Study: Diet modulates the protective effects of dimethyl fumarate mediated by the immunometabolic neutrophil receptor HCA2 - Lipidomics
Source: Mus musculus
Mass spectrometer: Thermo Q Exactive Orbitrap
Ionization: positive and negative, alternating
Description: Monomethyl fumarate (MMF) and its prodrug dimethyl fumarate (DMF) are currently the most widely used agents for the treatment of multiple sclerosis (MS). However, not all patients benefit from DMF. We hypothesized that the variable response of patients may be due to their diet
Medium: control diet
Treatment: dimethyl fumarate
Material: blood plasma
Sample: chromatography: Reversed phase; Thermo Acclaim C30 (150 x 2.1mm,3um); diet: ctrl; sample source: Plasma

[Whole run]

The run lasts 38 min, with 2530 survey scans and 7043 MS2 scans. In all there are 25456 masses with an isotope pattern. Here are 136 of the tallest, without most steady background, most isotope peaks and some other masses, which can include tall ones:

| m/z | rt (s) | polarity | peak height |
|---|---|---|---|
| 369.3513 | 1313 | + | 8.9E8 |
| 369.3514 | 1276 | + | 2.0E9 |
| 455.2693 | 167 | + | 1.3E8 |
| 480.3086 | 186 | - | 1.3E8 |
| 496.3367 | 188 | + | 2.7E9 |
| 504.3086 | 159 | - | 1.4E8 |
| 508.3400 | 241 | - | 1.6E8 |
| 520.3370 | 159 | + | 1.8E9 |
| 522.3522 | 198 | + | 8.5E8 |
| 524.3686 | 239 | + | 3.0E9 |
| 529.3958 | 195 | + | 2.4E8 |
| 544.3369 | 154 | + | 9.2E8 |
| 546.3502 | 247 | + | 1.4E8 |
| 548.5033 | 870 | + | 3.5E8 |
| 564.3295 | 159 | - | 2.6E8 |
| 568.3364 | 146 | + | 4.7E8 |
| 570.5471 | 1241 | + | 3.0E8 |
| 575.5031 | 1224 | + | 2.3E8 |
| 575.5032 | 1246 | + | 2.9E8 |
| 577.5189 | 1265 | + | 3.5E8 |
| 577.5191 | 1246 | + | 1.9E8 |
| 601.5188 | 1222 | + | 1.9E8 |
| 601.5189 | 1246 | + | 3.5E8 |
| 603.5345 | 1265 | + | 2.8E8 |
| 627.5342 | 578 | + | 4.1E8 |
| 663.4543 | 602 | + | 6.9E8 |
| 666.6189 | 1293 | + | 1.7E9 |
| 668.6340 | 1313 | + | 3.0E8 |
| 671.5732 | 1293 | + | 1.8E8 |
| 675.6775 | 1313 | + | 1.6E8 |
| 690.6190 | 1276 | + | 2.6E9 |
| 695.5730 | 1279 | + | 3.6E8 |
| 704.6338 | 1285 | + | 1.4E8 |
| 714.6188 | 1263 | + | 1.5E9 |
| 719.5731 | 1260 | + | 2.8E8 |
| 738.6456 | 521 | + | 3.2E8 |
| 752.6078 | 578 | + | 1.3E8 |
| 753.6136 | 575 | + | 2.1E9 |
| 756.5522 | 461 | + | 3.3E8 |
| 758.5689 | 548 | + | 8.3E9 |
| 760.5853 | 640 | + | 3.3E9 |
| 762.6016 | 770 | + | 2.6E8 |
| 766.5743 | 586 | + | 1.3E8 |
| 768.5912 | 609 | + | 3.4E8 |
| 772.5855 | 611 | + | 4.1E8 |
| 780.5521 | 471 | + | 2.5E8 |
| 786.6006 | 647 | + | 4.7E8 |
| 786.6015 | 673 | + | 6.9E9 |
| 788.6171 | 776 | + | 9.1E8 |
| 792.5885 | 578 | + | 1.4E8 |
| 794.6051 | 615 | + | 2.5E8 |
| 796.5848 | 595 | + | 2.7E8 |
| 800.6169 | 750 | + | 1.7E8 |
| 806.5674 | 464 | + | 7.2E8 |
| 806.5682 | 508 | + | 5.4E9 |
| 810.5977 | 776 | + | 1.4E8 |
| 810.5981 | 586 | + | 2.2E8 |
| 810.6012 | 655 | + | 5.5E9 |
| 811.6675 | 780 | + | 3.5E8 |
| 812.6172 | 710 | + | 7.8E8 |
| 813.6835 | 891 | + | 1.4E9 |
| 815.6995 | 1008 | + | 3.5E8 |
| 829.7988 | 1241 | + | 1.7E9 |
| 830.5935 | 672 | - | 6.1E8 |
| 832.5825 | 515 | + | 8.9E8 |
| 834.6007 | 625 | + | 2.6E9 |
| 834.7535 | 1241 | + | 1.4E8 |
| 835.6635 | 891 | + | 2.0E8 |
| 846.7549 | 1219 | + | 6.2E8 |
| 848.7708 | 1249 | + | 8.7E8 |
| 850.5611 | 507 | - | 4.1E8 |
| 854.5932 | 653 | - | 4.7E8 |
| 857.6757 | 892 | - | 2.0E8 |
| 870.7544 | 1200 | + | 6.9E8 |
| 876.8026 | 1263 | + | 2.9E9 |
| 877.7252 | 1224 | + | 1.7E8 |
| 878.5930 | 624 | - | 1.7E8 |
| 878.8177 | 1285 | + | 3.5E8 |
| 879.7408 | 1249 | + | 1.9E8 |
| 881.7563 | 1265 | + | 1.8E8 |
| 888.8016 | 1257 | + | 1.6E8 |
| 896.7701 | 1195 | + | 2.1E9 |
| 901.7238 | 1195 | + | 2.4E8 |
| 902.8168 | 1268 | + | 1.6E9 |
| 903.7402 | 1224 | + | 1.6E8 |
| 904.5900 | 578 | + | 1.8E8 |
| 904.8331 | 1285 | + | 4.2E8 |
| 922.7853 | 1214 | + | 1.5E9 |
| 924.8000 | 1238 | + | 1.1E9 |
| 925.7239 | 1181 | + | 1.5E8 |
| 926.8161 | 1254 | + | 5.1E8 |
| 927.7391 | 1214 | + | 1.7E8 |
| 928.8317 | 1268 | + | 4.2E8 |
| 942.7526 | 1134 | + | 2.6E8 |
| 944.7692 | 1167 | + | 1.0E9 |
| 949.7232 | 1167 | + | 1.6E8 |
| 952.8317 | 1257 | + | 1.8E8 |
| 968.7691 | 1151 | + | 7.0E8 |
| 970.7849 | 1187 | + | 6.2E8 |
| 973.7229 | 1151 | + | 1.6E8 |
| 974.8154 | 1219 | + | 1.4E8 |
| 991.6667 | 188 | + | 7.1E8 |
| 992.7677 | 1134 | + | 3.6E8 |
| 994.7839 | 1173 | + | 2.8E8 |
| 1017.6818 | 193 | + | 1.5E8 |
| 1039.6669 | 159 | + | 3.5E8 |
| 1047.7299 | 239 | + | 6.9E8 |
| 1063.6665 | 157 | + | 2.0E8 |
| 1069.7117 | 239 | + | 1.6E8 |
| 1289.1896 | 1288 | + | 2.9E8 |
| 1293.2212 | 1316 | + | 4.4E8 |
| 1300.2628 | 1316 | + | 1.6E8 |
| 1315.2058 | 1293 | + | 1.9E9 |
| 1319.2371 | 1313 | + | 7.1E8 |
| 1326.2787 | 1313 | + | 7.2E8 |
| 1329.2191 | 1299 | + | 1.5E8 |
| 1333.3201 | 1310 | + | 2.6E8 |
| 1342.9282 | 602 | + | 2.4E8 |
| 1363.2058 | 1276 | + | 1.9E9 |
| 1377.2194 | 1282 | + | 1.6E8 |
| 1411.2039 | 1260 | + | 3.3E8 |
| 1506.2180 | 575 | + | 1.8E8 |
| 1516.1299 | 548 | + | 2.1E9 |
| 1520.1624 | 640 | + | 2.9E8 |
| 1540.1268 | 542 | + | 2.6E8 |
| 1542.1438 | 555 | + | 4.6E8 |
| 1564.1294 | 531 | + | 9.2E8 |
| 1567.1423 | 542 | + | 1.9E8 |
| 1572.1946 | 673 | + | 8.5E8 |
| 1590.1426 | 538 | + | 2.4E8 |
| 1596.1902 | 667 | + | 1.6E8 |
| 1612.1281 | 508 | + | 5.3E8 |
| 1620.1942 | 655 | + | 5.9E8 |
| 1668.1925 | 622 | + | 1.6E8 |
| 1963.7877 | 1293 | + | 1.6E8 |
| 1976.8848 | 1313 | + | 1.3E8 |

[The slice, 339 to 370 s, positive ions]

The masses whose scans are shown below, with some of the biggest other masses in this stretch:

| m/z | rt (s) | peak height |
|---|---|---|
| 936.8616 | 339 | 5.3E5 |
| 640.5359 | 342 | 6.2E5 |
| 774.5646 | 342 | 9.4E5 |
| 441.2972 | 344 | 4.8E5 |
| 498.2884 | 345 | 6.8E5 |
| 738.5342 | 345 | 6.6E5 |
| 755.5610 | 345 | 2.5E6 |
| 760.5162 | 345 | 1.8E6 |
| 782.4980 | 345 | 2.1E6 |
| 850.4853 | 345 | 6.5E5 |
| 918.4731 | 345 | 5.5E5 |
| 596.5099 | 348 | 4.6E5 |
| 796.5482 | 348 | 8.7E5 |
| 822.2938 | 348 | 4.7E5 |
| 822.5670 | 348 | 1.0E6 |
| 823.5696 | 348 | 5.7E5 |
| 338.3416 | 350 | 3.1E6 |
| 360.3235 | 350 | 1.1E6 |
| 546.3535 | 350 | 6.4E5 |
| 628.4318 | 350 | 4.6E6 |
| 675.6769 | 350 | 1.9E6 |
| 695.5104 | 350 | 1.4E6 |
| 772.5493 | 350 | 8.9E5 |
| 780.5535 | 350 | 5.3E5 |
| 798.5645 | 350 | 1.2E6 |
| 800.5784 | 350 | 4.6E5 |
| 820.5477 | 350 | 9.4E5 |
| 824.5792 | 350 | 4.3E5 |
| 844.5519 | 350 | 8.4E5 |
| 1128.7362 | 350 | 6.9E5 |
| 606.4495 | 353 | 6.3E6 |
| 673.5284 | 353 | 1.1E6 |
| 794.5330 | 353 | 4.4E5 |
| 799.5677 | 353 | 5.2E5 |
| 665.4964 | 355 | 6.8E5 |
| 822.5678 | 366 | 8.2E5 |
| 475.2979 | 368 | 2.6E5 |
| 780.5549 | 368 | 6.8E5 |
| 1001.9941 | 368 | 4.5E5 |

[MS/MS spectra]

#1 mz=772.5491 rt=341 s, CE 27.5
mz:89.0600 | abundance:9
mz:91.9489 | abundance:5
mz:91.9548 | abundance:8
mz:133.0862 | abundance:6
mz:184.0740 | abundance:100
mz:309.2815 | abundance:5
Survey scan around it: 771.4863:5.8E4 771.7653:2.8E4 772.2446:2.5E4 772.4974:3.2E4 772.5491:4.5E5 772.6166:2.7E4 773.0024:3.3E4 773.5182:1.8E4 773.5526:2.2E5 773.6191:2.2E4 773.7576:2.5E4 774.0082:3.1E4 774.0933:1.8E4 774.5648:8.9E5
A weak lead: PC 34:3;O, C42H78NO9P, [M+H]+.
Peak formulas, by exact mass: 184.0740 C5H15NO4P+; 309.2815 C20H37O2+

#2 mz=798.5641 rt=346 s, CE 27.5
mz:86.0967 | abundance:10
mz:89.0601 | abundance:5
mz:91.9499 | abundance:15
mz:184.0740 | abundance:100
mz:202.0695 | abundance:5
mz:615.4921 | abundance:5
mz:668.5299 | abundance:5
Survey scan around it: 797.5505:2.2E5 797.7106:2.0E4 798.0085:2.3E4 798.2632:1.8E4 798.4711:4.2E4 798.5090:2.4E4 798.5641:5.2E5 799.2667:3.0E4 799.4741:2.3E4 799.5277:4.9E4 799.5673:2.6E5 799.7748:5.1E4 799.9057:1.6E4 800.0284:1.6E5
Probably PC 36:4;O, C44H80NO9P, as [M+H]+.
Peak formulas, by exact mass: 86.0967 C5H12N+; 184.0740 C5H15NO4P+; 615.4921 C39H68O3P+ (loss of C5H13NO6); 668.5299 C42H70NO5+

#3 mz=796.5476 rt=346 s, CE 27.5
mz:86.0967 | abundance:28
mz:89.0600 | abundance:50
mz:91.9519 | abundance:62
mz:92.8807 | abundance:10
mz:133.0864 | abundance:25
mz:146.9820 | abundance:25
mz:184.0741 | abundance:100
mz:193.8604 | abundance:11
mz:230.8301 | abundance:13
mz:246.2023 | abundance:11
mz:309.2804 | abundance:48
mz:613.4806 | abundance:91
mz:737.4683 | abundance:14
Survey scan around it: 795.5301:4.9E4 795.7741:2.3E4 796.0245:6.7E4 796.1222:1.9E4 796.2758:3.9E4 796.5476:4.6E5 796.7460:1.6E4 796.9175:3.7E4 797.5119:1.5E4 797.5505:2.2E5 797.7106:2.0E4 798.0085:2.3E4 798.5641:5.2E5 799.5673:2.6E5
Tentative composition C42H80NNaO9P+. This ion alone may not settle the call.
Peak formulas, by exact mass: 86.0967 C5H12N+; 146.9820 C2H5NaO4P+; 309.2804 C20H37O2+

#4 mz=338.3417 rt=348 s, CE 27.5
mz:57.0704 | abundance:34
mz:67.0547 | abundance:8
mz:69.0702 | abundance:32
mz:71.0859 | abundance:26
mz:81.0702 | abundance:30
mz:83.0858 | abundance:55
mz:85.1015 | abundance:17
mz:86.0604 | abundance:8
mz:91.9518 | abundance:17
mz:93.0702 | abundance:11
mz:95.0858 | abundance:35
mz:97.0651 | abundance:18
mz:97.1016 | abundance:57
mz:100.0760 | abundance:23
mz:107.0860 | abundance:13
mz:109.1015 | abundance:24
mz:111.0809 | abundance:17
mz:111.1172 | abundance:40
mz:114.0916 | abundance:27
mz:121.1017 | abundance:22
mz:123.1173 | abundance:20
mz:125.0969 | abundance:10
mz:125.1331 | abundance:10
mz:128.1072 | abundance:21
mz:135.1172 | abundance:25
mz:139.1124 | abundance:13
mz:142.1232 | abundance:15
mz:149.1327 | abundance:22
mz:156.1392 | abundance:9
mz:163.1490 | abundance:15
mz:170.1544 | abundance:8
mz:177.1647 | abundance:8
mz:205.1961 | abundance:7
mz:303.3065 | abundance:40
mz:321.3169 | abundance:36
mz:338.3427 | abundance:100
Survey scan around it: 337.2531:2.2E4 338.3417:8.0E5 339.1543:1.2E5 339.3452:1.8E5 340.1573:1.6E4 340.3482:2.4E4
Likely formula C22H43NO ([M+H]+, ion C22H44NO+).
Peak formulas, by exact mass: 57.0704 C4H9+; 67.0547 C5H7+; 69.0702 C5H9+; 71.0859 C5H11+; 81.0702 C6H9+; 83.0858 C6H11+; 85.1015 C6H13+; 86.0604 C4H8NO+; 93.0702 C7H9+; 95.0858 C7H11+; 97.0651 C6H9O+; 97.1016 C7H13+; 100.0760 C5H10NO+; 107.0860 C8H11+; 109.1015 C8H13+; 111.0809 C7H11O+; 111.1172 C8H15+; 114.0916 C6H12NO+; 121.1017 C9H13+; 123.1173 C9H15+; 125.0969 C8H13O+; 125.1331 C9H17+; 128.1072 C7H14NO+; 135.1172 C10H15+; 139.1124 C9H15O+ (loss of C13H29N); 142.1232 C8H16NO+ (loss of C14H28); 149.1327 C11H17+; 156.1392 C9H18NO+ (loss of C13H26); 163.1490 C12H19+; 170.1544 C10H20NO+ (loss of C12H24); 177.1647 C13H21+; 303.3065 C22H39+ (loss of H2O + NH3); 321.3169 C22H41O+ (loss of NH3); 338.3427 C22H44NO+ precursor

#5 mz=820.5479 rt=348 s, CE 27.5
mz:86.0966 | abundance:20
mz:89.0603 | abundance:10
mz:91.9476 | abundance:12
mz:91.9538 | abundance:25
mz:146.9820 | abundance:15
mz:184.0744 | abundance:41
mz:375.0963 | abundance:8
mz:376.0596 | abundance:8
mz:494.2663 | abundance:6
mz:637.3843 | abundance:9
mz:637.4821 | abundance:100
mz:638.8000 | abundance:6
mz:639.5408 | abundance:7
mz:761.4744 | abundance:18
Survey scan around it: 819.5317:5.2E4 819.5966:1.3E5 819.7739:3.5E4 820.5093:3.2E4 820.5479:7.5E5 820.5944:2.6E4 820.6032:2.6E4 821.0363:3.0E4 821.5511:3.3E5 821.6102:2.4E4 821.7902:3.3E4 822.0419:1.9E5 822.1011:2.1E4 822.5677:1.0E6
Comes out with scan 2, and together they fit one molecule, C44H80NO9P, as [M+H]+ there and [M+Na]+ here. Probably PC 36:4;O, C44H80NO9P, as [M+Na]+. This ion alone may not settle the call.
Peak formulas, by exact mass: 86.0966 C5H12N+; 146.9820 C2H5NaO4P+; 639.5408 C42H71O4+; 761.4744 C41H71NaO9P+ (loss of C3H9N)

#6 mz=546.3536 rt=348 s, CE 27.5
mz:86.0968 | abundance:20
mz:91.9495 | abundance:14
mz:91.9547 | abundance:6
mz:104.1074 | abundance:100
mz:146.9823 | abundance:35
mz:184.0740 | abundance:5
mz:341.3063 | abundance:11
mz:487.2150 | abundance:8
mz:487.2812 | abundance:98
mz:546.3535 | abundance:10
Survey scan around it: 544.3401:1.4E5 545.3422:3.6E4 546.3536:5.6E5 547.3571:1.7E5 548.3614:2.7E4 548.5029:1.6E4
Likely formula C26H54NO7P ([M+Na]+, ion C26H54NNaO7P+).
Peak formulas, by exact mass: 86.0968 C5H12N+; 104.1074 C5H14NO+; 146.9823 C2H5NaO4P+; 341.3063 C21H41O3+; 487.2812 C23H45NaO7P+ (loss of C3H9N); 546.3535 C26H54NNaO7P+ precursor

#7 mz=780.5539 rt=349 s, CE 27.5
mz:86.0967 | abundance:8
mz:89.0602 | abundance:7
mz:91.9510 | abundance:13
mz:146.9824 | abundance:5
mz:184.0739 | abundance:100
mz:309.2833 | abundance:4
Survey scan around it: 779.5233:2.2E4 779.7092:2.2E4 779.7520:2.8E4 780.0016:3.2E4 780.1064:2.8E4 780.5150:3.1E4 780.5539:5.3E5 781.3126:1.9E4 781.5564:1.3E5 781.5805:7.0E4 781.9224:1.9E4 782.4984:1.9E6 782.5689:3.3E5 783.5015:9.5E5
Likely formula C44H78NO8P ([M+H]+, ion C44H79NO8P+).
Peak formulas, by exact mass: 86.0967 C5H12N+; 184.0739 C5H15NO4P+

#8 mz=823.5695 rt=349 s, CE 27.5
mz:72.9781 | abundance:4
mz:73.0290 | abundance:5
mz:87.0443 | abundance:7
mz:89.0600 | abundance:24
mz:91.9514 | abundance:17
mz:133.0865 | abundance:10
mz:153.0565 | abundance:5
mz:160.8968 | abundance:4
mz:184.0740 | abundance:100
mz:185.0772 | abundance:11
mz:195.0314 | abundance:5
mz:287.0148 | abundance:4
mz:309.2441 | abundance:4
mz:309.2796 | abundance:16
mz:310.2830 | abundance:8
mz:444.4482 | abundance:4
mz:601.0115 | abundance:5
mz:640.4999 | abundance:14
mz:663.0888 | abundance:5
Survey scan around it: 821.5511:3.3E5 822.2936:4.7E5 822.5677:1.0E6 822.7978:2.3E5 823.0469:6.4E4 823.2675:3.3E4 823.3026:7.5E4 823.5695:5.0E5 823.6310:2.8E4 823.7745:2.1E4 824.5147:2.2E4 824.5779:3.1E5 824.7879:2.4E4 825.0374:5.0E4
Small ions: 89.0600 C4H9O2+, 87.0443 C4H7O2+. No confident formula. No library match.

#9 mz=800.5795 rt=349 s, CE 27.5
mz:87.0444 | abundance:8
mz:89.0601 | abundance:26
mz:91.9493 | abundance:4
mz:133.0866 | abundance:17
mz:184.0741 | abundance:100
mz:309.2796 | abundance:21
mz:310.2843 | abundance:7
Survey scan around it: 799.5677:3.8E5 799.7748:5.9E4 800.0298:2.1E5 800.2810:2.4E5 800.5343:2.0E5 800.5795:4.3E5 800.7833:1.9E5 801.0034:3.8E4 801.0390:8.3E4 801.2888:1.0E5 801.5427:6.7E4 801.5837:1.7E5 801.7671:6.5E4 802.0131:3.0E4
Tentative composition C44H83NO9P+. This spectrum alone may not be enough to confirm it. The spectrum may be mixed.
Peak formulas, by exact mass: 87.0444 C4H7O2+; 184.0741 C5H15NO4P+; 309.2796 C20H37O2+

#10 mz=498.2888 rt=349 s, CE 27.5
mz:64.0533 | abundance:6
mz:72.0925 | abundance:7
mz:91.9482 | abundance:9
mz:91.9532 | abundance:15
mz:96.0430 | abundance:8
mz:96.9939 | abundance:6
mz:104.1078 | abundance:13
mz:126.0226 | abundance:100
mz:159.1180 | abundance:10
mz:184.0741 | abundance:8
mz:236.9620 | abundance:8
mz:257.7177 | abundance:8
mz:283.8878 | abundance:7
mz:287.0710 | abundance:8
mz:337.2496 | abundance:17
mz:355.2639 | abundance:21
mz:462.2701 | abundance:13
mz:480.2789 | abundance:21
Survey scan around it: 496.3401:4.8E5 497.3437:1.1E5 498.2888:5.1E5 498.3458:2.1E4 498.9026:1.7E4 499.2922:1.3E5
The ion is C26H44NO6S+. Likely class: Steroids and steroid derivatives.
Peak formulas, by exact mass: 104.1078 C5H14NO+; 126.0226 C2H8NO3S+; 159.1180 C12H15+; 355.2639 C24H35O2+; 462.2701 C26H40NO4S+ (loss of 2 H2O); 480.2789 C26H42NO5S+ (loss of H2O)

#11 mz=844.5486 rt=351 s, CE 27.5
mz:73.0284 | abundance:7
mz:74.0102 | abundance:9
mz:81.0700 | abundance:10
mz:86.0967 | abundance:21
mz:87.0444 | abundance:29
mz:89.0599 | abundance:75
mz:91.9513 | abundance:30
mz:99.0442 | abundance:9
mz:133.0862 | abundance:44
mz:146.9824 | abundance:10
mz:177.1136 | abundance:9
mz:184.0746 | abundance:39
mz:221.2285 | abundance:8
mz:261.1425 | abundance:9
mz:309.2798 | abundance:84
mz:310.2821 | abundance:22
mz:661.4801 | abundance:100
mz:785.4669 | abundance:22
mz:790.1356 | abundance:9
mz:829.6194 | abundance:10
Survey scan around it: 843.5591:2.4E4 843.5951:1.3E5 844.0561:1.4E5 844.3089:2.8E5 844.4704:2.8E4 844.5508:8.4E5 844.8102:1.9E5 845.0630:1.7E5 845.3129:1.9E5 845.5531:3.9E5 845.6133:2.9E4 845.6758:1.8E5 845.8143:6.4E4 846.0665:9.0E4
Small ions: 89.0599 C4H9O2+, 87.0444 C4H7O2+, 86.0967 C5H12N+, 81.0700 C6H9+, 73.0284 C3H5O2+. No confident formula. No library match.

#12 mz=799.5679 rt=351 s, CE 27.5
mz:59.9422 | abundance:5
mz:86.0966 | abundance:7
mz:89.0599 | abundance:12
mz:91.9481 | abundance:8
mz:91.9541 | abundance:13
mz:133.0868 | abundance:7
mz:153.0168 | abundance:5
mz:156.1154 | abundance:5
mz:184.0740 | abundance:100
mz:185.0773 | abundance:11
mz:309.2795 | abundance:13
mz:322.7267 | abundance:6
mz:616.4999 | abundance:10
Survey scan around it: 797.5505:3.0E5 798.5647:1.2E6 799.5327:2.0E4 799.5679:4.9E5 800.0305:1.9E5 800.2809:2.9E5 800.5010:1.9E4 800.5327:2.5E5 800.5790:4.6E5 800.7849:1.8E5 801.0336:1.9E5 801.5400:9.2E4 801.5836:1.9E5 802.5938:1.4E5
Probably PC 36:4;O, C44H80NO9P, as [M+H]+. The selected precursor is its M+1 isotope peak.

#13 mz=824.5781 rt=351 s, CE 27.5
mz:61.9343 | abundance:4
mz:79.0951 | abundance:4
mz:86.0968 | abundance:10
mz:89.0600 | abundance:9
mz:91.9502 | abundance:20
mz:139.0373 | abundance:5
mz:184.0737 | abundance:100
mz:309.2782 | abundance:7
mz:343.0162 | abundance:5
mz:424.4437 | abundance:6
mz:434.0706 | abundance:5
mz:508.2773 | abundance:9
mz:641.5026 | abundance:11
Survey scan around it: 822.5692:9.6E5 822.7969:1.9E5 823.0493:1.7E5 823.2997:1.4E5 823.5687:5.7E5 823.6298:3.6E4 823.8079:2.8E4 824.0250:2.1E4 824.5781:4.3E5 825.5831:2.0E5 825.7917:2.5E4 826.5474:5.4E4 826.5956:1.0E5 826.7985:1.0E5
Probably PC 38:5;O, C46H82NO9P, as [M+H]+. This scan alone may not settle the call.
Peak formulas, by exact mass: 86.0968 C5H12N+; 184.0737 C5H15NO4P+; 309.2782 C20H37O2+

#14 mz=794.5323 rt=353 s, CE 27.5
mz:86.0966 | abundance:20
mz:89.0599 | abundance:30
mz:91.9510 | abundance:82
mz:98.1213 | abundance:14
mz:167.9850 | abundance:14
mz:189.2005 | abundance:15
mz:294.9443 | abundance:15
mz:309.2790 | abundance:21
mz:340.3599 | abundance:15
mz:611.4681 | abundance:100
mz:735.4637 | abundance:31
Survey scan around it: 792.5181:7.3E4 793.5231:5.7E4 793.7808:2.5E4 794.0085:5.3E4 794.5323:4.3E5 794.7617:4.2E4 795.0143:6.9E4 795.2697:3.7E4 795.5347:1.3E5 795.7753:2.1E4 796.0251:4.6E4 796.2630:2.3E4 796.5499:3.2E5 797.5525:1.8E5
This mass peaks at the same time as that of scan 1, and together they fit one molecule, C42H78NO9P, as [M+H]+ there and [M+Na]+ here. A weak lead: PC 34:3;O, C42H78NO9P, [M+Na]+. This ion alone may not settle the call.
Peak formulas, by exact mass: 86.0966 C5H12N+; 340.3599 C22H46NO+; 735.4637 C39H69NaO9P+ (loss of C3H9N)

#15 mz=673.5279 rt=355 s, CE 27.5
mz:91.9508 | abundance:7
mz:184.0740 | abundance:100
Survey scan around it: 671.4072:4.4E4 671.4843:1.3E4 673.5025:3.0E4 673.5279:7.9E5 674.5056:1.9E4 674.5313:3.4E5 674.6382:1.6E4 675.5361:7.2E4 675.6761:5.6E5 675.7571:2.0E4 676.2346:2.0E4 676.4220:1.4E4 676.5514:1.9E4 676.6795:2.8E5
Level 3: SM 32:2;O2 | C37H73N2O6P | [M+H]+. Sum composition; the individual chains are not resolved.
Peak formulas, by exact mass: 184.0740 C5H15NO4P+

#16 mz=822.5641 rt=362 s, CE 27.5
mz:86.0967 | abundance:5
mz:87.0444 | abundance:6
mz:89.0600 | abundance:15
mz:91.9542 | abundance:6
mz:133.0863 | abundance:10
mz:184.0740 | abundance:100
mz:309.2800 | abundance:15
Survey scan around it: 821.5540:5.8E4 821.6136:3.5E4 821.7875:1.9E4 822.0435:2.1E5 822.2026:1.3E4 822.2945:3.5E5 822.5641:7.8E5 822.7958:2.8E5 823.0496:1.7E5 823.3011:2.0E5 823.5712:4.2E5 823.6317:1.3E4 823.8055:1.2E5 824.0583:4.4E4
Small ions: 89.0600 C4H9O2+, 87.0444 C4H7O2+, 86.0967 C5H12N+. No confident formula. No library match. The spectrum may be mixed.

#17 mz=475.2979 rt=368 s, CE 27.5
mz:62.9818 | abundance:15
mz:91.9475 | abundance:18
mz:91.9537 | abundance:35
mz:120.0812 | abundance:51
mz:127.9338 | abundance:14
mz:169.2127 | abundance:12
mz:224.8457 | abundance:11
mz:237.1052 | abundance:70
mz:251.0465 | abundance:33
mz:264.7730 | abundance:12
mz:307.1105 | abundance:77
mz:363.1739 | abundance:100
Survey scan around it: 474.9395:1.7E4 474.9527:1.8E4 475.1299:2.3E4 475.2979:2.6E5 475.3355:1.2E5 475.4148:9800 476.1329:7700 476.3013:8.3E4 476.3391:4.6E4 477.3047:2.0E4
Small ions: 120.0812 C8H10N+. Tentative formulas, best first: C27H43N2O3S+ 0.09. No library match.

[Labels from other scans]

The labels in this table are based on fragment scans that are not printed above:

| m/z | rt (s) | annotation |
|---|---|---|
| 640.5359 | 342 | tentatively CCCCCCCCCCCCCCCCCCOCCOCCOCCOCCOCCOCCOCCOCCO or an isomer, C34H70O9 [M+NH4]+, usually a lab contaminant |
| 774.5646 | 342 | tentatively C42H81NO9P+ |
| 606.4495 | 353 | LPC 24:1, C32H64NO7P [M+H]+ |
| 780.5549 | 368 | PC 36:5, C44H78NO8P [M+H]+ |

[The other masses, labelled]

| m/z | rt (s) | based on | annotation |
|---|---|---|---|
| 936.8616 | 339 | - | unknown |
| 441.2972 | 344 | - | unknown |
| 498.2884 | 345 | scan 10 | C26H44NO6S+ |
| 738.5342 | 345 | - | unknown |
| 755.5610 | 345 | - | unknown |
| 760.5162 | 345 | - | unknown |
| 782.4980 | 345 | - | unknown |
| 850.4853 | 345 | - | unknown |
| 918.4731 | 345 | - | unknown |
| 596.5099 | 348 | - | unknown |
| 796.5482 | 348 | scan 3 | tentatively C42H80NNaO9P+ |
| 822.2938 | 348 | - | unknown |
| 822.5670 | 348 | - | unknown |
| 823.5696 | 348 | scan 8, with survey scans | probably an isotope peak of 822.5670 |
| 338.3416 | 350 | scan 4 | probably C22H43NO [M+H]+ |
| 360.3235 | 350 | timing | probably [M+Na]+ of the molecule that gives 338.3416 (C22H43NO) |
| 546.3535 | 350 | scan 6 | probably C26H54NO7P [M+Na]+ |
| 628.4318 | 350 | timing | probably [M+Na]+ of the molecule that gives 606.4495 (LPC 24:1) |
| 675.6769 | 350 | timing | probably [2M+H]+ of the molecule that gives 338.3416 (C22H43NO) |
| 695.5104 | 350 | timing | probably [M+Na]+ of the molecule that gives 673.5284 (SM 32:2;O2) |
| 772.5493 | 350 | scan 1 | tentatively PC 34:3;O, C42H78NO9P [M+H]+ |
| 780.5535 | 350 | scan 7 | probably C44H78NO8P [M+H]+ |
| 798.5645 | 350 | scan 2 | likely PC 36:4;O, C44H80NO9P [M+H]+ |
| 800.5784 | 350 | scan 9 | tentatively C44H83NO9P+ (the spectrum may be mixed) |
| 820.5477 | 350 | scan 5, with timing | probably [M+Na]+ of the molecule that gives 798.5645 (likely PC 36:4;O) |
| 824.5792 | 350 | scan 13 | likely PC 38:5;O, C46H82NO9P [M+H]+ |
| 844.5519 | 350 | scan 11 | unknown |
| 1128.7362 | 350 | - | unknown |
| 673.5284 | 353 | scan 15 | SM 32:2;O2, C37H73N2O6P [M+H]+ |
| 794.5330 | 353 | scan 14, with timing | probably [M+Na]+ of the molecule that gives 772.5493 (tentatively PC 34:3;O) |
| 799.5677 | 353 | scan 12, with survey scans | probably an isotope peak of 798.5645 |
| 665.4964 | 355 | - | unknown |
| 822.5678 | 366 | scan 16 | unknown |
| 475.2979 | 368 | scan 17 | unknown |
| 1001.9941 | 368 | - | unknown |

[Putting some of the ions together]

- At 350 s, 2 masses probably come from one molecule, likely PC 36:4;O (C44H80NO9P): 798.5645 [M+H]+ and 820.5477 [M+Na]+.
- At 350 s, 2 masses probably come from one molecule, tentatively PC 34:3;O (C42H78NO9P): 772.5493 [M+H]+ and 794.5330 [M+Na]+.
- At 350 s, 3 masses probably come from one molecule, C22H43NO: 338.3416 [M+H]+, 360.3235 [M+Na]+ and 675.6769 [2M+H]+.
- At 353 s, 2 masses probably come from one molecule, SM 32:2;O2 (C37H73N2O6P): 673.5284 [M+H]+ and 695.5104 [M+Na]+.
- At 353 s, 2 masses probably come from one molecule, LPC 24:1 (C32H64NO7P): 606.4495 [M+H]+ and 628.4318 [M+Na]+.